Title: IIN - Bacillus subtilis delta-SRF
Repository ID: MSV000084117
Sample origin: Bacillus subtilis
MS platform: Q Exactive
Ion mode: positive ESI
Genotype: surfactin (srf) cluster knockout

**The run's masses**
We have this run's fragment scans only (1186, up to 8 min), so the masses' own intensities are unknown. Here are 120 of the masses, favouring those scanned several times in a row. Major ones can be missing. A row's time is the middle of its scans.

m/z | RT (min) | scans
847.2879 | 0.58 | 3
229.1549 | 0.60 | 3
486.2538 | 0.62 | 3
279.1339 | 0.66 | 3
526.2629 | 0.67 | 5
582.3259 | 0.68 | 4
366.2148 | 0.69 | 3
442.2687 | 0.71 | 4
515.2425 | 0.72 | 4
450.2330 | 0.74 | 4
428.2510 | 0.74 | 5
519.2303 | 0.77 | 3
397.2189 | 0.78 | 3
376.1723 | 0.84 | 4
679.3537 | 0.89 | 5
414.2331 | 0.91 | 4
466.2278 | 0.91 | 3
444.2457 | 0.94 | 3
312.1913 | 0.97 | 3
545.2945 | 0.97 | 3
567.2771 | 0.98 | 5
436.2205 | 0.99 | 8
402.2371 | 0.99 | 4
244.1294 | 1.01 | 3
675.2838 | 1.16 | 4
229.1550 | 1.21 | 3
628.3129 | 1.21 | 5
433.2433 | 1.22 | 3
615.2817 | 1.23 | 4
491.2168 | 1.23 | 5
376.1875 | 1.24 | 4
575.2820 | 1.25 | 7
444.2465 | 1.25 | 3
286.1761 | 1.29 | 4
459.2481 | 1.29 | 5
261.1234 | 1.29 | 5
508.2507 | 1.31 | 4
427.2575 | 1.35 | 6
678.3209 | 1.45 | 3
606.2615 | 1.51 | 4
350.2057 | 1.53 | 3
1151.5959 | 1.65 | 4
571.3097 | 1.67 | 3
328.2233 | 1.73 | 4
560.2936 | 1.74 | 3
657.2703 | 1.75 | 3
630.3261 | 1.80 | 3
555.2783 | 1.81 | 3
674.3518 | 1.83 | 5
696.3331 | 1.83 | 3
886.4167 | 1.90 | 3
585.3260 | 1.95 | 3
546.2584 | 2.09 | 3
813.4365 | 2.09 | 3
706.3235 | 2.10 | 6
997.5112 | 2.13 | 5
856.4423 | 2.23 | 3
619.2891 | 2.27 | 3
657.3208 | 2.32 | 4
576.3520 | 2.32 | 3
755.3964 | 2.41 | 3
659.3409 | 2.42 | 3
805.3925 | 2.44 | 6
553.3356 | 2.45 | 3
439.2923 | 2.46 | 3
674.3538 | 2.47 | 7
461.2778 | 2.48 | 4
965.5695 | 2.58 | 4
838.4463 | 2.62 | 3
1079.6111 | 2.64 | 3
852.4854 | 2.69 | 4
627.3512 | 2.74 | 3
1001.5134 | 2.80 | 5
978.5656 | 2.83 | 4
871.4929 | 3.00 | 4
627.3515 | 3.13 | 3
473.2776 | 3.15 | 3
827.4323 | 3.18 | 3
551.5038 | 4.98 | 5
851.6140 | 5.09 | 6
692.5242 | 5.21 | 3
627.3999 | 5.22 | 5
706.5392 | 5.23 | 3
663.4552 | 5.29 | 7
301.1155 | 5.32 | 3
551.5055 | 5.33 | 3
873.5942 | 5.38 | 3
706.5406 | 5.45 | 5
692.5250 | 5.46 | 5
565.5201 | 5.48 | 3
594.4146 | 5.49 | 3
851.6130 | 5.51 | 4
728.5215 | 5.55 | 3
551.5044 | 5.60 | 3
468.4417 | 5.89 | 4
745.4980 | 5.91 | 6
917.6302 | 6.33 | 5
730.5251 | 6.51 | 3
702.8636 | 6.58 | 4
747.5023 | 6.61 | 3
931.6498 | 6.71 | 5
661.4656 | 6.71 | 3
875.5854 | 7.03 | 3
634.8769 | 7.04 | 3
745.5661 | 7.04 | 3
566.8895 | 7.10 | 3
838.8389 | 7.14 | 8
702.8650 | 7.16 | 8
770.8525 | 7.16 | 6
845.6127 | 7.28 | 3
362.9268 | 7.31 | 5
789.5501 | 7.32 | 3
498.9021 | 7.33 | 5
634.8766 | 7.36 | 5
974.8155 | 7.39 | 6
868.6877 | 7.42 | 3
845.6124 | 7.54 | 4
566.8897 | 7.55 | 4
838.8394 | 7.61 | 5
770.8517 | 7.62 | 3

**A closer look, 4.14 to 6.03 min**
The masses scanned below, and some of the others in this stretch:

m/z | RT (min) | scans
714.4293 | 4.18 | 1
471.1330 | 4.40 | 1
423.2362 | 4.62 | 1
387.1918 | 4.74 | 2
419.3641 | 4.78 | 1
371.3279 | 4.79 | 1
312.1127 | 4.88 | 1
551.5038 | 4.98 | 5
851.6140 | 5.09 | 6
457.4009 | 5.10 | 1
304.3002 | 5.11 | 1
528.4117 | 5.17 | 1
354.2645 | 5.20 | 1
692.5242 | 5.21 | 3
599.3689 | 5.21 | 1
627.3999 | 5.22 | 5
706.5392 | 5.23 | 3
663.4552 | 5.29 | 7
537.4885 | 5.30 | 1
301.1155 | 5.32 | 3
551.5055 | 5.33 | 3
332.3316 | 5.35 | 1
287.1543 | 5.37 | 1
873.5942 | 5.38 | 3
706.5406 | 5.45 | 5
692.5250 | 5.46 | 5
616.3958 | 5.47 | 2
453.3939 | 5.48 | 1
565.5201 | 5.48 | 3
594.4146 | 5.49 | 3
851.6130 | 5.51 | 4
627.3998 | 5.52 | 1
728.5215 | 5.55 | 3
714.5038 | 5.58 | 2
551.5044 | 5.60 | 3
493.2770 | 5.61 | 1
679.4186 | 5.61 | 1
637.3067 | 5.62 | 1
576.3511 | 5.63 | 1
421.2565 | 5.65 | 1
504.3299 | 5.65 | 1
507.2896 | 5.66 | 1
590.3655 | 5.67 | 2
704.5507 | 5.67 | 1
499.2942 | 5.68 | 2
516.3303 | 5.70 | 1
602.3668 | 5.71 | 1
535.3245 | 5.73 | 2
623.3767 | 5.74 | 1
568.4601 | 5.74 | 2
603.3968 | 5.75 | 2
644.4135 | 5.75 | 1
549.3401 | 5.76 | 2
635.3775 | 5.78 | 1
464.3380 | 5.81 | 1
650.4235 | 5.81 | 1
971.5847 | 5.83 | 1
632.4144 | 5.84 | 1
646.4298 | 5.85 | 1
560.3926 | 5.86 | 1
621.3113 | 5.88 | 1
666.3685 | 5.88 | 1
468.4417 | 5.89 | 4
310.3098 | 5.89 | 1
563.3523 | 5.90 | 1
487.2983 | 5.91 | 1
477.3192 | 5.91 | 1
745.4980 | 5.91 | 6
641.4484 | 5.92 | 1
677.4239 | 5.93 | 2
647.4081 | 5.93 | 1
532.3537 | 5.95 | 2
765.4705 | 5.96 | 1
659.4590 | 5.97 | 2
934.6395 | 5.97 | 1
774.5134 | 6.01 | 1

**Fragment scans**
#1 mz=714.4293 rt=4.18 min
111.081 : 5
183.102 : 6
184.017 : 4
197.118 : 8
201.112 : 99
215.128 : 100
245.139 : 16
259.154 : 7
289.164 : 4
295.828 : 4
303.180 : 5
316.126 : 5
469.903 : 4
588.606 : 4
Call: Fragments: 245.139 C12H21O5+, 215.128 C11H19O4+, 201.112 C10H17O4+. Likely formula C33H60O15 ([M+NH4]+, ion C33H64NO15+). Class: Carboxylic acids and derivatives.
Chance of each structure for C33H60O15 [M+NH4]+: 17% O=C(O)CCCCCCCC(=O)OCCOCCOCCOCCOCCOCCOCCOCCOC(=O)CCCCCCC(=O)O (in silico) | 83% something else

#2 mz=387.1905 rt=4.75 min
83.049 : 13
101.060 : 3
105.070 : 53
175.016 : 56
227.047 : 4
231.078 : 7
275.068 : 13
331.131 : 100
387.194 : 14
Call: Fragment formulas: 331.131 C17H19N2O5+, 275.068 C13H11N2O5+, 105.070 C8H9+. Best ion formula, uncertain: C21H27N2O5+.

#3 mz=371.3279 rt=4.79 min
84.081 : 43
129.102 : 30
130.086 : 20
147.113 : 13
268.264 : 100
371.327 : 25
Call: Tentative formulas, best first: C21H43N2O3+ 0.66. Assuming C21H43N2O3+: fragments: 268.264 C17H34NO+, 84.081 C5H10N+. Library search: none.

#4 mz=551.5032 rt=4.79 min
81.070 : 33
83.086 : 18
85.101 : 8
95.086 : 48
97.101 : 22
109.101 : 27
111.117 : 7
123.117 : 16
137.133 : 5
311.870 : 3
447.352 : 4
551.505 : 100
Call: Best ion formula, uncertain: C35H67O4+. Class: Glycerolipids.

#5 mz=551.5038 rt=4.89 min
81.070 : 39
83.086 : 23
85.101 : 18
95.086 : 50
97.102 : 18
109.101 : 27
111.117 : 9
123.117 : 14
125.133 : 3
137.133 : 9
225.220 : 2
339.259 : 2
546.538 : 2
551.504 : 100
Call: Fragments: 109.101 C8H13+, 95.086 C7H11+, 81.070 C6H9+. Best ion formula, uncertain: C35H67O4+. Class: Glycerolipids.

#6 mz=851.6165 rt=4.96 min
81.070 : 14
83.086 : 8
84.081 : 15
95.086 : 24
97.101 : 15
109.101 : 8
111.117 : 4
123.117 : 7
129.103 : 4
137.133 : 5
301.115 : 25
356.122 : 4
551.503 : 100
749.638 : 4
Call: Peaks explained: 97.101 C7H13+, 95.086 C7H11+, 84.081 C5H10N+. Likely formula C44H87N2O11P ([M+H]+, ion C44H88N2O11P+). Class: Glycerophospholipids.
Chance of each structure for C44H87N2O11P [M+H]+: 29% CCC(C)CCCCCCCCCCCCC(=O)OCC(COP(=O)(O)OCC(O)COC(=O)C(N)CCCCN)OC(=O)CCCCCCCCCCC(C)CC | 17% CCCCCCCCCCCCCCCC(=O)OCC(COP(=O)(O)OCC(O)COC(=O)C(N)CCCCN)OC(=O)CCCCCCCCCCCCCCC | 13% CCCCCCCCCCCCCCCCC(=O)OCC(COP(=O)(O)OCC(O)COC(=O)C(N)CCCCN)OC(=O)CCCCCCCCCCCCCC | 41% something else

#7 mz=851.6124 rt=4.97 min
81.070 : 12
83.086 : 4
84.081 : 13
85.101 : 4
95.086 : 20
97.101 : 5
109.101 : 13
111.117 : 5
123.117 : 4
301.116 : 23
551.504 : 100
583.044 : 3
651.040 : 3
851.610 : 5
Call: Fragment formulas: 111.117 C8H15+, 109.101 C8H13+, 97.101 C7H13+, 95.086 C7H11+, 84.081 C5H10N+, 81.070 C6H9+. Likely formula C44H87N2O11P ([M+H]+, ion C44H88N2O11P+). Class: Glycerophospholipids.
Chance of each structure for C44H87N2O11P [M+H]+: 29% CCC(C)CCCCCCCCCCCCC(=O)OCC(COP(=O)(O)OCC(O)COC(=O)C(N)CCCCN)OC(=O)CCCCCCCCCCC(C)CC | 17% CCCCCCCCCCCCCCCC(=O)OCC(COP(=O)(O)OCC(O)COC(=O)C(N)CCCCN)OC(=O)CCCCCCCCCCCCCCC | 13% CCCCCCCCCCCCCCCCC(=O)OCC(COP(=O)(O)OCC(O)COC(=O)C(N)CCCCN)OC(=O)CCCCCCCCCCCCCC | 41% something else

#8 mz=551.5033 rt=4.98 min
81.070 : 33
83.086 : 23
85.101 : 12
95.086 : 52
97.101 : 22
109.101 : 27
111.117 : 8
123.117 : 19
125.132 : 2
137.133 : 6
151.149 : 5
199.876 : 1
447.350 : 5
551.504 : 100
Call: Assigned ions: 95.086 C7H11+, 81.070 C6H9+. Best ion formula, uncertain: C35H67O4+. Class: Glycerolipids.

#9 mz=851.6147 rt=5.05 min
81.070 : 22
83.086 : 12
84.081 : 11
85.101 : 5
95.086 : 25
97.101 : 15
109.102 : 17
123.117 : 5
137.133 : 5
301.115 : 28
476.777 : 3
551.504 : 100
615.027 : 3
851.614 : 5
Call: Peaks explained: 109.102 C8H13+, 97.101 C7H13+, 95.086 C7H11+, 84.081 C5H10N+, 83.086 C6H11+, 81.070 C6H9+. Likely formula C44H87N2O11P ([M+H]+, ion C44H88N2O11P+). Class: Glycerophospholipids.
Chance of each structure for C44H87N2O11P [M+H]+: 29% CCC(C)CCCCCCCCCCCCC(=O)OCC(COP(=O)(O)OCC(O)COC(=O)C(N)CCCCN)OC(=O)CCCCCCCCCCC(C)CC | 17% CCCCCCCCCCCCCCCC(=O)OCC(COP(=O)(O)OCC(O)COC(=O)C(N)CCCCN)OC(=O)CCCCCCCCCCCCCCC | 13% CCCCCCCCCCCCCCCCC(=O)OCC(COP(=O)(O)OCC(O)COC(=O)C(N)CCCCN)OC(=O)CCCCCCCCCCCCCC | 41% something else

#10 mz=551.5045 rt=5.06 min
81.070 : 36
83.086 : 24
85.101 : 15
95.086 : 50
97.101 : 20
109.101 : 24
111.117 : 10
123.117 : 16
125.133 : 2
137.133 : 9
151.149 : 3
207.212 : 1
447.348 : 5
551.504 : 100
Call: Assigned ions: 123.117 C9H15+, 109.101 C8H13+, 97.101 C7H13+, 95.086 C7H11+, 83.086 C6H11+, 81.070 C6H9+. Best ion formula, uncertain: C35H67O4+. Class: Glycerolipids.

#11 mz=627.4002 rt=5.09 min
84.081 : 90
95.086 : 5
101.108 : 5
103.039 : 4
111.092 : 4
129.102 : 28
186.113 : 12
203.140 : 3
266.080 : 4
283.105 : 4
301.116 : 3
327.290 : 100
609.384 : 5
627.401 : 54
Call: Low-mass fragments fit 95.086 C7H11+, 84.081 C5H10N+. Often a marker: 84.081 (lysine or pipecolate immonium); isomers are possible. Formula: undetermined. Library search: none.

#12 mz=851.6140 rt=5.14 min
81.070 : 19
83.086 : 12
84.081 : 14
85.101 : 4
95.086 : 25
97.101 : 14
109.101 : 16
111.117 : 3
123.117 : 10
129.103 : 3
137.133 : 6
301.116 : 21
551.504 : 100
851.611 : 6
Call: Peaks explained: 109.101 C8H13+, 97.101 C7H13+, 95.086 C7H11+, 81.070 C6H9+. Likely formula C44H87N2O11P ([M+H]+, ion C44H88N2O11P+). Class: Glycerophospholipids.
Chance of each structure for C44H87N2O11P [M+H]+: 29% CCC(C)CCCCCCCCCCCCC(=O)OCC(COP(=O)(O)OCC(O)COC(=O)C(N)CCCCN)OC(=O)CCCCCCCCCCC(C)CC | 17% CCCCCCCCCCCCCCCC(=O)OCC(COP(=O)(O)OCC(O)COC(=O)C(N)CCCCN)OC(=O)CCCCCCCCCCCCCCC | 13% CCCCCCCCCCCCCCCCC(=O)OCC(COP(=O)(O)OCC(O)COC(=O)C(N)CCCCN)OC(=O)CCCCCCCCCCCCCC | 41% something else

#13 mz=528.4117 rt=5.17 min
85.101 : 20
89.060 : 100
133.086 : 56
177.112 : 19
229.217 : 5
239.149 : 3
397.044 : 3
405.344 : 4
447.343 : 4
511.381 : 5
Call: Fragment formulas: 177.112 C8H17O4+, 133.086 C6H13O3+, 89.060 C4H9O2+, 85.101 C6H13+. Tentatively CCCCCCCCCCOCCOCCOCCOCCOCCOCCOCCOCCO or a related isomer (C26H54O9, [M+NH4]+). Class: Organooxygen compounds.

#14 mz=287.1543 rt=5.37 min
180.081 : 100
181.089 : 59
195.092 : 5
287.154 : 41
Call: Assigned ions: 195.092 C13H11N2+, 180.081 C13H10N+. Likely formula C20H18N2 ([M+H]+, ion C20H19N2+).

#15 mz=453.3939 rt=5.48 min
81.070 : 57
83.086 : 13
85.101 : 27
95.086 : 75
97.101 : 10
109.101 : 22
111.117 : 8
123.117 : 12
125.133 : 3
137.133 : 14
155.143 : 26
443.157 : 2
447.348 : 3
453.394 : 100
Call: Assigned product ions: 95.086 C7H11+, 85.101 C6H13+, 81.070 C6H9+. Best ion formula, uncertain: C28H53O4+.

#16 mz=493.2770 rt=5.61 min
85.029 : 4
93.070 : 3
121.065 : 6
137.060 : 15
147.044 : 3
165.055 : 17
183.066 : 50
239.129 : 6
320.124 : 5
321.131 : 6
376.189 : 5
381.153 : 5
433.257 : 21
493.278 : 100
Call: Losses from the precursor: C2H4O2 to 433.257. Fragment formulas: 183.066 C9H11O4+, 165.055 C9H9O3+, 137.060 C8H9O2+. Likely formula C25H42O8 ([M+Na]+, ion C25H42NaO8+).

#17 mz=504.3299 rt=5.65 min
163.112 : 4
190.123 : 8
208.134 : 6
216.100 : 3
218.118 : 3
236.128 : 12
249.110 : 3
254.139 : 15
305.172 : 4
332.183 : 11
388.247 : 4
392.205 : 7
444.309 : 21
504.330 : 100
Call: Losses from the precursor: C2H4O2 to 444.309. Fragments: 392.205 C19H31NNaO6+, 332.183 C17H27NNaO4+, 254.139 C13H20NO4+, 236.128 C13H18NO3+, 208.134 C12H18NO2+, 190.123 C12H16NO+. Best ion formula, uncertain: C27H47NNaO6+.

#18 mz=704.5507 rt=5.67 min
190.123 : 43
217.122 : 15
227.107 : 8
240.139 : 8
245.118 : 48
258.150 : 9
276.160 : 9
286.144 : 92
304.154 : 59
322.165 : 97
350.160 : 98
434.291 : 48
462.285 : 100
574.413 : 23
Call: Tentative formulas, best first: C42H74NO7+ 0.24. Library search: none.

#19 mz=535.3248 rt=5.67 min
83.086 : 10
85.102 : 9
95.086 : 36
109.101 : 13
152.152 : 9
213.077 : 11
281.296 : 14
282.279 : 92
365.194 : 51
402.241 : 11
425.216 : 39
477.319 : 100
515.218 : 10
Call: Low-mass fragments fit 109.101 C8H13+, 95.086 C7H11+, 85.102 C6H13+, 83.086 C6H11+. Formula: undetermined. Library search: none.

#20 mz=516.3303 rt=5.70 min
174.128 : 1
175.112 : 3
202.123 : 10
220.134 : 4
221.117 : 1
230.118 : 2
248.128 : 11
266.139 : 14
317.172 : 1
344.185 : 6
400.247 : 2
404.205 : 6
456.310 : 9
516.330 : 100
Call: Losses from the precursor: C2H4O2 to 456.310. Low-mass fragments fit 174.128 C12H16N+. Tentative formulas, best first: C30H46NO6+ 0.14; C23H51NO9P+ 0.13. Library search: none.

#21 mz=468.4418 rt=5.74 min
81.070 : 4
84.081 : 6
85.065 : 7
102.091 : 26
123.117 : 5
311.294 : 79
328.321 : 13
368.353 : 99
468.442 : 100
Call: Assigned ions: 368.353 C23H46NO2+, 311.294 C20H39O2+. Likely CCCCCCCCCCCCCCCCCC(=O)OCCN1C(C)(C)CC(O)CC1(C)C or a close isomer (C29H57NO3, [M+H]+).

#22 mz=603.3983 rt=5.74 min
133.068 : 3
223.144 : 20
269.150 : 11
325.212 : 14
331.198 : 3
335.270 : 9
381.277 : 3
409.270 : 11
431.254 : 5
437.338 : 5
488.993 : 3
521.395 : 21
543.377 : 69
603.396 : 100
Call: Losses from the precursor: C2H4O2 to 543.377. Fragment formulas: 431.254 C22H36N2NaO5+, 331.198 C17H28N2NaO3+. Best ion formula, uncertain: C32H56N2NaO7+.

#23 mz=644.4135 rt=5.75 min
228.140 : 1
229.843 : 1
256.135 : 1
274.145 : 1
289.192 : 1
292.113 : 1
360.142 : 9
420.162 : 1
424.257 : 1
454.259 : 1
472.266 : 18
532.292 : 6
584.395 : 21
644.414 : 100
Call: Losses from the precursor: C2H4O2 to 584.395. Tentative formulas, best first: C35H59NNaO8+ 0.23. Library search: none.

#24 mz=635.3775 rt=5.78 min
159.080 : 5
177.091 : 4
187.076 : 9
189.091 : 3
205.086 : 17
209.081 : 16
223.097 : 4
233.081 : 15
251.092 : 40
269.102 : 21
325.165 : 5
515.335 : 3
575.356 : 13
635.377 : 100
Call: Losses from the precursor: C2H4O2 to 575.356. Tentative formulas, best first: C33H56NaO10+ 0.09; C35H55O10+ 0.08. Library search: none.

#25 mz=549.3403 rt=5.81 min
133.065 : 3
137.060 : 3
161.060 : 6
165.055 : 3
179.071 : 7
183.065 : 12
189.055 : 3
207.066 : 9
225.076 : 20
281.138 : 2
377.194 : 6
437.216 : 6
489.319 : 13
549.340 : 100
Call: Losses from the precursor: C2H4O2 to 489.319. Tentative formulas, best first: C31H49O8+ 0.15. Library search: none.

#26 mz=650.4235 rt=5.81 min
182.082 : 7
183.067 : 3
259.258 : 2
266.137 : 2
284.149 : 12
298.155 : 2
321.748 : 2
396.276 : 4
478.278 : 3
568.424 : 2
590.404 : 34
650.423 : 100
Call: Losses from the precursor: C2H4O2 to 590.404. Peaks explained: 478.278 C24H41NNaO7+, 183.067 C9H11O4+, 182.082 C9H12NO3+. Likely formula C34H61NO9 ([M+Na]+, ion C34H61NNaO9+).

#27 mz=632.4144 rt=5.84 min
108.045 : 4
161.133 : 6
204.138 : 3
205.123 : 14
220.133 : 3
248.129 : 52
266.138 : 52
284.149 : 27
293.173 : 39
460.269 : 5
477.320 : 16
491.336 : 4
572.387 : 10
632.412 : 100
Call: Best ion formula, uncertain: C34H59NNaO8+. This ion alone may not settle the call.

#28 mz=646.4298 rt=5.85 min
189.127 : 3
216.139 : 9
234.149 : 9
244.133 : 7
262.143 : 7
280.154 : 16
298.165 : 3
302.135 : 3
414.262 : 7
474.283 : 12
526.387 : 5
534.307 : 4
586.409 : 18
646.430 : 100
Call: Losses from the precursor: C2H4O2 to 586.409. Assigned product ions: 534.307 C27H45NNaO8+, 474.283 C25H41NNaO6+, 414.262 C23H37NNaO4+, 244.133 C15H18NO2+, 234.149 C14H20NO2+, 216.139 C14H18NO+. Likely formula C35H61NO8 ([M+Na]+, ion C35H61NNaO8+).

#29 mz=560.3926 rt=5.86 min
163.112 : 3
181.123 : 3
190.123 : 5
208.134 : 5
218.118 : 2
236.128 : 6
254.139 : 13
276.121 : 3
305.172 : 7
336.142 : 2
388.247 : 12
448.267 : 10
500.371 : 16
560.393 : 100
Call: Losses from the precursor: C2H4O2 to 500.371. Assigned product ions: 448.267 C23H39NNaO6+, 388.247 C21H35NNaO4+, 305.172 C16H26NaO4+, 236.128 C13H18NO3+, 208.134 C12H18NO2+, 190.123 C12H16NO+. Best ion formula, uncertain: C31H55NNaO6+.

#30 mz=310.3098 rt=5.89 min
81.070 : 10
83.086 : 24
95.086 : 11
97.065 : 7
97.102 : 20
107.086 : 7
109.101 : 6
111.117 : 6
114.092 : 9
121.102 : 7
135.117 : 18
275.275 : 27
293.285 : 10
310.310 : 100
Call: Losses from the precursor: NH3 to 293.285. Assigned ions: 275.275 C20H35+, 97.102 C7H13+, 83.086 C6H11+. Likely formula C20H39NO ([M+H]+, ion C20H40NO+).

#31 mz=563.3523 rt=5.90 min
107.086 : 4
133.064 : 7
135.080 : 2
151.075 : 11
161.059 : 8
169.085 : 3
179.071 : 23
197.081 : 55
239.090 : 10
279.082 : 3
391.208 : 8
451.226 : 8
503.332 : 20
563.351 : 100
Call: Losses from the precursor: C2H4O2 to 503.332. Low-mass fragments fit 107.086 C8H11+. Tentative formulas, best first: C31H51N2O5S+ 0.14. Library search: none.

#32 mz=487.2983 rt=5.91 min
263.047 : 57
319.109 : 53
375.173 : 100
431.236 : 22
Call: Losses from the precursor: C4H8 to 431.236. Fragments: 375.173 C21H28O4P+, 319.109 C17H20O4P+, 263.047 C13H12O4P+. [M+H]+ of C29H43O4P; best candidate, uncertain: CC(C)(C)c1cc2c(c(C(C)(C)C)c1)OP(=O)(O)Oc1c(cc(C(C)(C)C)cc1C(C)(C)C)C2. Class: Organic phosphoric acids and derivatives.
Chance of each structure for C29H43O4P [M+H]+: 54% CC(C)(C)c1cc2c(c(C(C)(C)C)c1)OP(=O)(O)Oc1c(cc(C(C)(C)C)cc1C(C)(C)C)C2 | 4% CC(C)(C)c1ccc2c(C(C)(C)C)c1Cc1c(C(C)(C)C)ccc(c1C(C)(C)C)OP(=O)(O)O2 | 4% COP1(=O)Oc2c(cc(C(C)(C)C)cc2C(C)(C)C)-c2cc(C(C)(C)C)cc(C(C)(C)C)c2O1 | 4% CC(C)(C)c1cc2c(c(C(C)(C)C)c1)Cc1c(cc(C(C)(C)C)cc1C(C)(C)C)OP(=O)(O)O2 | 34% something else

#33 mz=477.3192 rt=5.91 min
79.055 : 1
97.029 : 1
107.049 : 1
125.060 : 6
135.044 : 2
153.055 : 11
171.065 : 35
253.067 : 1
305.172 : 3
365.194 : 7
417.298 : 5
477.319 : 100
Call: Losses from the precursor: C2H4O2 to 417.298. Fragments: 171.065 C8H11O4+, 153.055 C8H9O3+. Likely formula C26H46O6 ([M+Na]+, ion C26H46NaO6+).
Chance of each structure for C26H46O6 [M+Na]+: 6% CCCCC(CC)COC(=O)C1CCC(OC(C)=O)CC1C(=O)OCC(CC)CCCC (in silico) | 4% CCCCC(CC)COC(=O)C1CC(OC(C)=O)CC(C(=O)OCC(CC)CCCC)C1 (in silico) | 90% something else

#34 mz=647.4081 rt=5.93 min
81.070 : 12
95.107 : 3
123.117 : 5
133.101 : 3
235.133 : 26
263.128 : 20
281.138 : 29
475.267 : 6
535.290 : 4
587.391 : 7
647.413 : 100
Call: Best ion formula, uncertain: C35H60NaO9+. This scan alone may not settle the call.

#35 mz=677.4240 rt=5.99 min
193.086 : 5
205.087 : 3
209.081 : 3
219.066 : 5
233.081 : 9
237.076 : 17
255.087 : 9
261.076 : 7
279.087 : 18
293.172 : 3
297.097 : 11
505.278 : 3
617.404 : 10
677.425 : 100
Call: Losses from the precursor: C2H4O2 to 617.404. Tentative formulas, best first: C38H61O10+ 0.10. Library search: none.

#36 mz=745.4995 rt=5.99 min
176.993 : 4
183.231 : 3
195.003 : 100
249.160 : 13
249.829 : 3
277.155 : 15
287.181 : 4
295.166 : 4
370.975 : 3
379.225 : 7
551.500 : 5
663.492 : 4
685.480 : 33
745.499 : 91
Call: Losses from the precursor: C2H4O2 to 685.480. Best ion formula, uncertain: C38H75NaO10P+.

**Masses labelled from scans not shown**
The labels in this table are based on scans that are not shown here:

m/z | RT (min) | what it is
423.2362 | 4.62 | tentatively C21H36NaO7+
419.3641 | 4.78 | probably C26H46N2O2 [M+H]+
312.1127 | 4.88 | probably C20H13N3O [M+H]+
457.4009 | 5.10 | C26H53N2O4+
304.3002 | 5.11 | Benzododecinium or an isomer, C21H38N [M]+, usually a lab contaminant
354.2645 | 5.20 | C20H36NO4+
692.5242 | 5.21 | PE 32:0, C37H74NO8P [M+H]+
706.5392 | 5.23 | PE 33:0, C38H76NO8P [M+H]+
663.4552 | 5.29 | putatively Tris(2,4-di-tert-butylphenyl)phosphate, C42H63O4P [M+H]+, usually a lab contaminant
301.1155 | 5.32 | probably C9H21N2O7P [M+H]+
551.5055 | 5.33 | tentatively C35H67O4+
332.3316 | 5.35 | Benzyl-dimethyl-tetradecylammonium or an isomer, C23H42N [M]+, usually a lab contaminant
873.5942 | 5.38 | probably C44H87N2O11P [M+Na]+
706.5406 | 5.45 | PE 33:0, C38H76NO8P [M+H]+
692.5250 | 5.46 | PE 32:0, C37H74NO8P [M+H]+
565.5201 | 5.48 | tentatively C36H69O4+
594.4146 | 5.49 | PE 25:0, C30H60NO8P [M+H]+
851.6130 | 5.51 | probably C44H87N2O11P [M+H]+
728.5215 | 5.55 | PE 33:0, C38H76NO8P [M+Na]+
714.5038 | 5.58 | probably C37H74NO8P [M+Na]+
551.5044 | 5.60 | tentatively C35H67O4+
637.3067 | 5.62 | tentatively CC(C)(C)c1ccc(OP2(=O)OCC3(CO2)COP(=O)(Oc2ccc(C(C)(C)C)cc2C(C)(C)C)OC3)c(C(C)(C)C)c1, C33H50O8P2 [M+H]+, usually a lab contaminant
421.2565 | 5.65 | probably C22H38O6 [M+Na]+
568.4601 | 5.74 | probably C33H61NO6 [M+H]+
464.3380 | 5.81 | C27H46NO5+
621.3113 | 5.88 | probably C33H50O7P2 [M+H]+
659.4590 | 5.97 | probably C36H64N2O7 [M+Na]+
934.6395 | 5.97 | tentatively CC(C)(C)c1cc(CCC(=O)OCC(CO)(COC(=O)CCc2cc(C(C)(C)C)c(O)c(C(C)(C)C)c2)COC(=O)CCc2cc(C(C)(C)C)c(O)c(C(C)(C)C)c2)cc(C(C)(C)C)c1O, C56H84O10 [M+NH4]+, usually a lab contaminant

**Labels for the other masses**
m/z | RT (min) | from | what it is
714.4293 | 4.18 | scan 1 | probably C33H60O15 [M+NH4]+
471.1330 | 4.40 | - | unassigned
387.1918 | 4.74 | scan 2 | tentatively C21H27N2O5+
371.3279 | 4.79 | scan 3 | unassigned
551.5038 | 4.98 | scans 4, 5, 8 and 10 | tentatively C35H67O4+
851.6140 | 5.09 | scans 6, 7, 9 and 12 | probably C44H87N2O11P [M+H]+
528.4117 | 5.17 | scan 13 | tentatively CCCCCCCCCCOCCOCCOCCOCCOCCOCCOCCOCCO or an isomer, C26H54O9 [M+NH4]+, usually a lab contaminant
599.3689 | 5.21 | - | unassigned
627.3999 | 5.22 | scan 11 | unassigned
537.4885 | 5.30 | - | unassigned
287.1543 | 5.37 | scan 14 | probably C20H18N2 [M+H]+
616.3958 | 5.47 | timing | probably [M+Na]+ of the molecule that gives 594.4146 (PE 25:0)
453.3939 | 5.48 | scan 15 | tentatively C28H53O4+
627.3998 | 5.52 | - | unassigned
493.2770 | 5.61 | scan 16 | probably C25H42O8 [M+Na]+
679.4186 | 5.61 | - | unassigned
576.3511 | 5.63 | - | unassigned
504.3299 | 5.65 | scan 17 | tentatively C27H47NNaO6+
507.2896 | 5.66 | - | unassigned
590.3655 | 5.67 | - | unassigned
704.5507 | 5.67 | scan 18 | unassigned
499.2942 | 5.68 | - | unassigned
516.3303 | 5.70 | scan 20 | unassigned
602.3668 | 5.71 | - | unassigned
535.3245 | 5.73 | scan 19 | unassigned
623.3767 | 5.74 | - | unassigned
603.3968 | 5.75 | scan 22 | tentatively C32H56N2NaO7+
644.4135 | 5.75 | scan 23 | unassigned
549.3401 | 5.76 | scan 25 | unassigned
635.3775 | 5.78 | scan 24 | unassigned
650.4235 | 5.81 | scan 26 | probably C34H61NO9 [M+Na]+
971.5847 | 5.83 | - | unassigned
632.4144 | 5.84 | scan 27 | tentatively C34H59NNaO8+
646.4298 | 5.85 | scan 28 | probably C35H61NO8 [M+Na]+
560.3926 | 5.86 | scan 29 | tentatively C31H55NNaO6+
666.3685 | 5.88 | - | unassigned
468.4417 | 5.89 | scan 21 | likely CCCCCCCCCCCCCCCCCC(=O)OCCN1C(C)(C)CC(O)CC1(C)C or an isomer, C29H57NO3 [M+H]+, usually a lab contaminant
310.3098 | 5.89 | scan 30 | probably C20H39NO [M+H]+
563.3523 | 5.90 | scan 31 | unassigned
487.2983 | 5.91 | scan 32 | tentatively CC(C)(C)c1cc2c(c(C(C)(C)C)c1)OP(=O)(O)Oc1c(cc(C(C)(C)C)cc1C(C)(C)C)C2, C29H43O4P [M+H]+, usually a lab contaminant
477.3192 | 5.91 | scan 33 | probably C26H46O6 [M+Na]+
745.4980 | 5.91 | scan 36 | tentatively C38H75NaO10P+
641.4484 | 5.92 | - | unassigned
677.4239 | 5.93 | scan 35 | unassigned
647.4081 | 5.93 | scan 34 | tentatively C35H60NaO9+
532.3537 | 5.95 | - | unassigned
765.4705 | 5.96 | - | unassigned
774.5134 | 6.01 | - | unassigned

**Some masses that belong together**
- At 5.49 min, 2 masses probably come from one molecule, PE 25:0 (C30H60NO8P): 594.4146 [M+H]+ and 616.3958 [M+Na]+.